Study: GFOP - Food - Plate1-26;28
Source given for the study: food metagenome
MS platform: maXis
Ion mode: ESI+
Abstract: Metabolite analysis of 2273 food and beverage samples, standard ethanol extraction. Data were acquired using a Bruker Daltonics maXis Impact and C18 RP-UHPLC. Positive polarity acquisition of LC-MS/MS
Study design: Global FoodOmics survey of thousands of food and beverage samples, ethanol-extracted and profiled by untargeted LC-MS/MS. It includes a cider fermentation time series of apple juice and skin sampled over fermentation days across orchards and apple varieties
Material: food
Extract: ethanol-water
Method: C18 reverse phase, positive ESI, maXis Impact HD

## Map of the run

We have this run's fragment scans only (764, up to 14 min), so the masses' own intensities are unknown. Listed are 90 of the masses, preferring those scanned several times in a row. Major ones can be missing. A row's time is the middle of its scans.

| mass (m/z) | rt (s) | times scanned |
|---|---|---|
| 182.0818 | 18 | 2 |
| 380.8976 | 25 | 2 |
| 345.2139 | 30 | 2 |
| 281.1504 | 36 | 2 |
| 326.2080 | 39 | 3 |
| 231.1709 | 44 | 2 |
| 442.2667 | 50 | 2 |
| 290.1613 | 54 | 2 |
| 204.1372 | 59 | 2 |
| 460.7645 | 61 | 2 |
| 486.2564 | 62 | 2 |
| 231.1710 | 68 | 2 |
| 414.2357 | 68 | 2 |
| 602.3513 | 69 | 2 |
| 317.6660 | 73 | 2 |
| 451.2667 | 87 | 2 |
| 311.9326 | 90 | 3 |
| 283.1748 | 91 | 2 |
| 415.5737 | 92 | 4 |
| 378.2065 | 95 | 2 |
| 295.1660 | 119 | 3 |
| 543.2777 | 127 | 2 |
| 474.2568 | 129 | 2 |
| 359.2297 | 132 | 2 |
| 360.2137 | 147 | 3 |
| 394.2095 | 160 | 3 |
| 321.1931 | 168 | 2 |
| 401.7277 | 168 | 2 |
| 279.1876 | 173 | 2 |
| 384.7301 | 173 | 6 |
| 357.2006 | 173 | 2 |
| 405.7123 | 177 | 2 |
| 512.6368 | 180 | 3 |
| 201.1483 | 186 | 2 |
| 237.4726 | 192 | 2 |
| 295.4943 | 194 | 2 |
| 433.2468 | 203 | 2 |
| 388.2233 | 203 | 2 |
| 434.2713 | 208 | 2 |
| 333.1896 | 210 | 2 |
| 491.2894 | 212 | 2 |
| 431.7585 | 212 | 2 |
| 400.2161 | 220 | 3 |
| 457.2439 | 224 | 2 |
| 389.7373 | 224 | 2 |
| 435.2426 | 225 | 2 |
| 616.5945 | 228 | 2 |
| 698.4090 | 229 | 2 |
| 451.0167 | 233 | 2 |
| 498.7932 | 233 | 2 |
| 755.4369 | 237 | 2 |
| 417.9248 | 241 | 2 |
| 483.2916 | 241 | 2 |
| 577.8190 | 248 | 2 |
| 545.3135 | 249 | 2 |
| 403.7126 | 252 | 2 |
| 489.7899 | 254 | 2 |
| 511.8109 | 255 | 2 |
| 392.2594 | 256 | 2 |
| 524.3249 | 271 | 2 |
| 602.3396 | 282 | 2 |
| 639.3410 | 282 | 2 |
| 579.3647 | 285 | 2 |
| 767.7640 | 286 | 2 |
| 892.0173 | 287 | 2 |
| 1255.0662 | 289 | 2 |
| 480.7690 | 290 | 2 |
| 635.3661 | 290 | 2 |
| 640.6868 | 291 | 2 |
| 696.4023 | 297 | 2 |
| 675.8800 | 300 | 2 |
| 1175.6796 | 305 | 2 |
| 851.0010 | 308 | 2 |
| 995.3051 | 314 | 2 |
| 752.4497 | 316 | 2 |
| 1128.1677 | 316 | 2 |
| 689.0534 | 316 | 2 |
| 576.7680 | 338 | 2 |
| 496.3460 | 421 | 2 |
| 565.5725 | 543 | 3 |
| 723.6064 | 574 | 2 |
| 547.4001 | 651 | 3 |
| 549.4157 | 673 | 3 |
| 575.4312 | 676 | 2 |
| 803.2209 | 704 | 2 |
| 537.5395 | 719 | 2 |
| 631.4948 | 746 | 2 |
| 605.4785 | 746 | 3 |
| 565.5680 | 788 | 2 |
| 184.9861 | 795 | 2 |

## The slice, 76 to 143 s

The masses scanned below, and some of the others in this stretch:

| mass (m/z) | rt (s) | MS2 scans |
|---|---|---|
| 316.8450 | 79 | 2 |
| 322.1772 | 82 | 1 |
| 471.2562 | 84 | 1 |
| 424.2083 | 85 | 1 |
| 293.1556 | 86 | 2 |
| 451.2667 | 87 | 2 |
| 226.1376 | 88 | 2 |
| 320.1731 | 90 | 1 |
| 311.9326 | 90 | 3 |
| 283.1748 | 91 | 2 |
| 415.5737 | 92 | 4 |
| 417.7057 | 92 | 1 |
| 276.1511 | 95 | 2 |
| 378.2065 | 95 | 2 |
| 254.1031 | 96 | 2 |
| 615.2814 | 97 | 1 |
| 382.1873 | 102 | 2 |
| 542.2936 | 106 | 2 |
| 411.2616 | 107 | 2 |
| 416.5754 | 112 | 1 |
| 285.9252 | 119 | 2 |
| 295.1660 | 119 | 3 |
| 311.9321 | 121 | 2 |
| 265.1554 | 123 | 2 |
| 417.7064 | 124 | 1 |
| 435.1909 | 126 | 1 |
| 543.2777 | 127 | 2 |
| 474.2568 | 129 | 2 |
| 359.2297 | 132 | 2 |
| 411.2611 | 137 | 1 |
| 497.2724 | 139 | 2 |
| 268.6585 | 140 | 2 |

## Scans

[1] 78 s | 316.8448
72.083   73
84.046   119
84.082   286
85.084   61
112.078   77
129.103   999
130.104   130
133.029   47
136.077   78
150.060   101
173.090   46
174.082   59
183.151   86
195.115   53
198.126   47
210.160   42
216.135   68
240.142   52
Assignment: Small ions: 84.082 C5H10N+. Often a marker: 84.082 (lysine or pipecolate immonium); isomers are possible. Formula: undetermined. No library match.

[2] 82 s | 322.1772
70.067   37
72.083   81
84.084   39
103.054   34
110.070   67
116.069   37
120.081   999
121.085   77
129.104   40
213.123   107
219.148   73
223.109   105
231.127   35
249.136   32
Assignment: Ion C16H24N3O4+, likely [M+H]+ of C16H23N3O4; structure open.
Assigned peaks:
  223.109 = C11H15N2O3+ loss of C5H9NO
  120.081 = C8H10N+
Possible structures for C16H23N3O4 [M+H]+ (probability):
  Val-Phe-Gly, CC(C)C(N)C(=O)NC(Cc1ccccc1)C(=O)NCC(=O)O (0.10)
  not listed (0.90)

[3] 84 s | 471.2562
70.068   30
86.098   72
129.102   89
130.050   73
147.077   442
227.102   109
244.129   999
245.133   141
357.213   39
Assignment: Small ions: 130.050 C5H8NO3+, 86.098 C5H12N+. Formula: undetermined. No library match.

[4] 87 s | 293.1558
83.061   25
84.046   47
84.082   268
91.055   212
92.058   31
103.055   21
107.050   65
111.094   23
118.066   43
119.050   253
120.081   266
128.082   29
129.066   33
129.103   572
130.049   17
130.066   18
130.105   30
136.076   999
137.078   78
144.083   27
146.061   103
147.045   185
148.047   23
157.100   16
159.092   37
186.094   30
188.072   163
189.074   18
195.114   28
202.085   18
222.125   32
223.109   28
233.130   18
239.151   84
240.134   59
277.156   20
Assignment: Small ions: 107.050 C7H7O+, 91.055 C7H7+, 84.082 C5H10N+. Often a marker: 91.055 (benzyl or tropylium), 84.082 (lysine or pipecolate immonium); isomers are possible. Formula: undetermined. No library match.

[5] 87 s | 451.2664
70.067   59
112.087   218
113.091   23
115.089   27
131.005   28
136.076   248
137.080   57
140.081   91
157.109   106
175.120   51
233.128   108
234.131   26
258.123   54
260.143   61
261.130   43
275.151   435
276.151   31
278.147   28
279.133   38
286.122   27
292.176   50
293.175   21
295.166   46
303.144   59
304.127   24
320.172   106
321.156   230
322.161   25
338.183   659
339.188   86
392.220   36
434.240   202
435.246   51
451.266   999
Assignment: Tentatively Arg-Tyr-Ile, CCC(C)C(NC(=O)C(Cc1ccc(O)cc1)NC(=O)C(N)CCCN=C(N)N)C(=O)O or a related isomer (C21H34N6O5, [M+H]+). Likely class: Polypeptides.
Assigned peaks:
  451.266 = C21H35N6O5+ precursor
  434.240 = C21H32N5O5+ loss of NH3
  392.220 = C20H30N3O5+ loss of CH5N3
  338.183 = C15H24N5O4+
  321.156 = C15H21N4O4+
  320.172 = C15H22N5O3+
  303.144 = C10H19N6O5+
  295.166 = C15H23N2O4+
  278.147 = C9H20N5O5+
  276.151 = C18H18N3+
  275.151 = C14H19N4O2+
  175.120 = C6H15N4O2+
  157.109 = C6H13N4O+
  136.076 = C8H10NO+
  112.087 = C5H10N3+

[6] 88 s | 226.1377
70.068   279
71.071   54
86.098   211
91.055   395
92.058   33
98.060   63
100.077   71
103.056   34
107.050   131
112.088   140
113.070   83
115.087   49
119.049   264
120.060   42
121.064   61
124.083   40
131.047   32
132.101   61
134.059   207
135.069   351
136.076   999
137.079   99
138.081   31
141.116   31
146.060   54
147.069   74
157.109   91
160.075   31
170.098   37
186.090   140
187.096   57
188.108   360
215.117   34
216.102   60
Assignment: Small ions: 91.055 C7H7+, 86.098 C5H12N+. Often a marker: 91.055 (benzyl or tropylium), 86.098 (leucine or isoleucine immonium); isomers are possible. Formula: undetermined. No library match.

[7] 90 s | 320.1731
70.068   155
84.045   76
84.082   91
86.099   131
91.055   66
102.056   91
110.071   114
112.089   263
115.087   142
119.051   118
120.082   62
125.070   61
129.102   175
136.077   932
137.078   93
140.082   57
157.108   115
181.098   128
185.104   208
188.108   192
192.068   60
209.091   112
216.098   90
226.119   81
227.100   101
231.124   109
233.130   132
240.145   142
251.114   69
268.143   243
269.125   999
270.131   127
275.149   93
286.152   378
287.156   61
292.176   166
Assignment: Small ions: 140.082 C6H10N3O+, 115.087 C5H11N2O+, 102.056 C4H8NO2+, 91.055 C7H7+, 84.082 C5H10N+, 84.045 C4H6NO+. Formula: undetermined. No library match.

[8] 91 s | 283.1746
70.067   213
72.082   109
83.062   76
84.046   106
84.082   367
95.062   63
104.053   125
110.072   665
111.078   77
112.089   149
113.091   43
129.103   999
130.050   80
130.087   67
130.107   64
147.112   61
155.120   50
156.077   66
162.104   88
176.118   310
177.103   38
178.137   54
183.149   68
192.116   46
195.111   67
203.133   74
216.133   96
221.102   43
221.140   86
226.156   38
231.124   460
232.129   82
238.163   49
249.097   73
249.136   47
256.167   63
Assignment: Small ions: 84.082 C5H10N+, 83.062 C4H7N2+, 72.082 C4H10N+. Often a marker: 84.082 (lysine or pipecolate immonium); isomers are possible. Formula: undetermined. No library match.

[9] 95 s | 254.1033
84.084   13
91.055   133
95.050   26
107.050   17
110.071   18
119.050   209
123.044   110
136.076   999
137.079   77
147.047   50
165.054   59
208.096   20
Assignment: Tentatively N-Lactoyl-tyrosine (N-Lac-Tyr), CC(O)C(=O)NC(Cc1ccc(O)cc1)C(=O)O (C12H15NO5, [M+H]+). Likely class: Carboxylic acids and derivatives.
Assigned peaks:
  136.076 = C8H10NO+
  123.044 = C7H7O2+
  119.050 = C8H7O+
  91.055 = C7H7+
Possible structures for C12H15NO5 [M+H]+ (probability):
  N-Lactoyl-tyrosine (N-Lac-Tyr), CC(O)C(=O)NC(Cc1ccc(O)cc1)C(=O)O (0.67)
  not listed (0.33)

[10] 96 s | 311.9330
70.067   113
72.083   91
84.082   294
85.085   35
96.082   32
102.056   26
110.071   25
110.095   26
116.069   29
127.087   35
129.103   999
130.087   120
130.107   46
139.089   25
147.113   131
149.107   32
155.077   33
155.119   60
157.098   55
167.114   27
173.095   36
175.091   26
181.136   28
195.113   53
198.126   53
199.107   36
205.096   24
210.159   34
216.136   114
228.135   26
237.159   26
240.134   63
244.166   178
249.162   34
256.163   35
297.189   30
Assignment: Small ions: 84.082 C5H10N+. Often a marker: 84.082 (lysine or pipecolate immonium); isomers are possible. Formula: undetermined. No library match.

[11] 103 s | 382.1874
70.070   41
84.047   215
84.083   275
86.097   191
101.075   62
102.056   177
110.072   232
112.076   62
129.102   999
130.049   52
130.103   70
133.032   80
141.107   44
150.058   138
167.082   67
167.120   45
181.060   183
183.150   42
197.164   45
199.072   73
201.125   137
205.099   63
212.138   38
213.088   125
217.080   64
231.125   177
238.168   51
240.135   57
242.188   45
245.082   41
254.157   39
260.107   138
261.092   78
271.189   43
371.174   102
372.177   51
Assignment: Small ions: 102.056 C4H8NO2+, 86.097 C5H12N+. Often a marker: 86.097 (leucine or isoleucine immonium); isomers are possible. Formula: undetermined. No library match.

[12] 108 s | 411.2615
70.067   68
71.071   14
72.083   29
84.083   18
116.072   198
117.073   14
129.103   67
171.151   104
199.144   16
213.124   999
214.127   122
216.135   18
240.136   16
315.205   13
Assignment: Tentatively CC(C)C(N)C(=O)NC(C(=O)N1CCCC1C(=O)N1CCCC1C(=O)O)C(C)C or a related isomer (C20H34N4O5, [M+H]+). Likely class: Polypeptides.
Assigned peaks:
  213.124 = C10H17N2O3+
  116.072 = C5H10NO2+

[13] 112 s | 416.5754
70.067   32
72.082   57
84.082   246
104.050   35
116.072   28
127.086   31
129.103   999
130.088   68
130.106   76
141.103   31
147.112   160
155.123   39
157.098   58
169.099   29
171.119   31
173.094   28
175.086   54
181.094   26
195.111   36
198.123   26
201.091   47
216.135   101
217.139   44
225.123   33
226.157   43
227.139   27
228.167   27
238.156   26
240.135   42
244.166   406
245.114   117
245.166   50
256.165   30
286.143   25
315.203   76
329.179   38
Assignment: Small ions: 130.088 C6H12NO2+, 84.082 C5H10N+, 72.082 C4H10N+. Often a marker: 84.082 (lysine or pipecolate immonium); isomers are possible. Formula: undetermined. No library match.

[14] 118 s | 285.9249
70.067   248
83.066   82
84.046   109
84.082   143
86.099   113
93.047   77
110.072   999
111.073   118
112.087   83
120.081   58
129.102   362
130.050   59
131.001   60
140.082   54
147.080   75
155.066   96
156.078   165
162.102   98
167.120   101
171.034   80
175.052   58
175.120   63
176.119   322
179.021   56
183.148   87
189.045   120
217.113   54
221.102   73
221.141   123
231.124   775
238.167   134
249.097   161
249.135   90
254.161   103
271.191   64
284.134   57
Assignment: Small ions: 84.082 C5H10N+. Formula: undetermined. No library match.

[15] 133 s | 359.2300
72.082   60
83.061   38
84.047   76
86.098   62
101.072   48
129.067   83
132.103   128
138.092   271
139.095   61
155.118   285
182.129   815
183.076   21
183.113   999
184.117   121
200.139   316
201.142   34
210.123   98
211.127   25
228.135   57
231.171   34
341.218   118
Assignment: Tentatively Gln-Val-Leu, CC(C)CC(NC(=O)C(NC(=O)C(N)CCC(N)=O)C(C)C)C(=O)O or a related isomer (C16H30N4O5, [M+H]+). Likely class: Carboxylic acids and derivatives.
Assigned peaks:
  341.218 = C16H29N4O4+ loss of H2O
  228.135 = C10H18N3O3+
  210.123 = C10H16N3O2+
  183.113 = C9H15N2O2+
  182.129 = C9H16N3O+
  155.118 = C8H15N2O+
  138.092 = C8H12NO+
  132.103 = C6H14NO2+
  129.067 = C5H9N2O2+
  101.072 = C4H9N2O+
  86.098 = C5H12N+
  72.082 = C4H10N+
Possible structures for C16H30N4O5 [M+H]+ (probability):
  Gln-Val-Leu, CC(C)CC(NC(=O)C(NC(=O)C(N)CCC(N)=O)C(C)C)C(=O)O (0.37)
  Gln-Val-Ile, CCC(C)C(NC(=O)C(NC(=O)C(N)CCC(N)=O)C(C)C)C(=O)O (0.11)
  not listed (0.52)

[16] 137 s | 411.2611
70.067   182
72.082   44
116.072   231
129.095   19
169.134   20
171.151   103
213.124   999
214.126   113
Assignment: Likely CC(C)C(N)C(=O)NC(C(=O)N1CCCC1C(=O)N1CCCC1C(=O)O)C(C)C or a close isomer (C20H34N4O5, [M+H]+). Likely class: Polypeptides.
Assigned peaks:
  213.124 = C10H17N2O3+
  171.151 = C9H19N2O+
  116.072 = C5H10NO2+
  72.082 = C4H10N+

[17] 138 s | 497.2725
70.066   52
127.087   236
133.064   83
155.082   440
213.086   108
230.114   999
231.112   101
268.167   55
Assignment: Tentatively CCC(C)C(NC(=O)C1CCCN1C(=O)CN)C(=O)N1CCCC1C(=O)NC(CC(N)=O)C(=O)O or a related isomer (C22H36N6O7, [M+H]+). Likely class: Polypeptides.
Assigned peaks:
  268.167 = C13H22N3O3+
  230.114 = C9H16N3O4+
  155.082 = C7H11N2O2+
  127.087 = C6H11N2O+
  70.066 = C4H8N+
Possible structures for C22H36N6O7 [M+H]+ (probability):
  CCC(C)C(NC(=O)C1CCCN1C(=O)CN)C(=O)N1CCCC1C(=O)NC(CC(N)=O)C(=O)O (0.20)
  CC(C)CC(NC(=O)C1CCCN1C(=O)CN)C(=O)N1CCCC1C(=O)NC(CC(N)=O)C(=O)O (in silico) (0.06)
  not listed (0.74)

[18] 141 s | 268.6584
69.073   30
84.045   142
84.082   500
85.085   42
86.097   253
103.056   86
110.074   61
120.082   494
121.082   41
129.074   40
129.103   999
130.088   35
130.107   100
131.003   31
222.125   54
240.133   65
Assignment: Formula: undetermined. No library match.

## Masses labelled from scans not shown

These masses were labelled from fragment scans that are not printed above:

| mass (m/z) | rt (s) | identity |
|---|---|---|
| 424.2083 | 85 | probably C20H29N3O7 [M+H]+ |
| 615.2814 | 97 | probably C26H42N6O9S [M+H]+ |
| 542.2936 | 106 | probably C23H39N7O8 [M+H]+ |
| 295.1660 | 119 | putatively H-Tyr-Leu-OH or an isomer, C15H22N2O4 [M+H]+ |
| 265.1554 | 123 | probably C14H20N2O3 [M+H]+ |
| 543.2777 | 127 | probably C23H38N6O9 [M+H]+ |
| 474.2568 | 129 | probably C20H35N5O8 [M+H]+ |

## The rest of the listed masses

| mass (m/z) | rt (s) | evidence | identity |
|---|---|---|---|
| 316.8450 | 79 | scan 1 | not assigned |
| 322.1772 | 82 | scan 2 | probably C16H23N3O4 [M+H]+ |
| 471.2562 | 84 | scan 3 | not assigned |
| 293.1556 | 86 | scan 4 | not assigned |
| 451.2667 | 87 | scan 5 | tentatively Arg-Tyr-Ile or an isomer, C21H34N6O5 [M+H]+ |
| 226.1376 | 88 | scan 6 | not assigned |
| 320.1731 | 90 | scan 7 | not assigned |
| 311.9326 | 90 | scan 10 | not assigned |
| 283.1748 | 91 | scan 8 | not assigned |
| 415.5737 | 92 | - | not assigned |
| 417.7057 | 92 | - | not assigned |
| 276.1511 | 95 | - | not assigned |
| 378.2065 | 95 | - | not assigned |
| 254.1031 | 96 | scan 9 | tentatively N-Lactoyl-tyrosine (N-Lac-Tyr), C12H15NO5 [M+H]+ |
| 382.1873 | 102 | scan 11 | not assigned |
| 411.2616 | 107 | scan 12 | tentatively CC(C)C(N)C(=O)NC(C(=O)N1CCCC1C(=O)N1CCCC1C(=O)O)C(C)C or an isomer, C20H34N4O5 [M+H]+ |
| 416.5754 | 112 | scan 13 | not assigned |
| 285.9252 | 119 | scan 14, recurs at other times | not assigned (perhaps background, or a peak's tail) |
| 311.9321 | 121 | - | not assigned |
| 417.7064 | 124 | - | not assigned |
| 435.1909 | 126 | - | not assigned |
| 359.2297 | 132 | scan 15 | tentatively Gln-Val-Leu or an isomer, C16H30N4O5 [M+H]+ |
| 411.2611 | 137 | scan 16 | likely CC(C)C(N)C(=O)NC(C(=O)N1CCCC1C(=O)N1CCCC1C(=O)O)C(C)C or an isomer, C20H34N4O5 [M+H]+ |
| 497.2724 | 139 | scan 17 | tentatively CCC(C)C(NC(=O)C1CCCN1C(=O)CN)C(=O)N1CCCC1C(=O)NC(CC(N)=O)C(=O)O or an isomer, C22H36N6O7 [M+H]+ |
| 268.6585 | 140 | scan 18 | not assigned |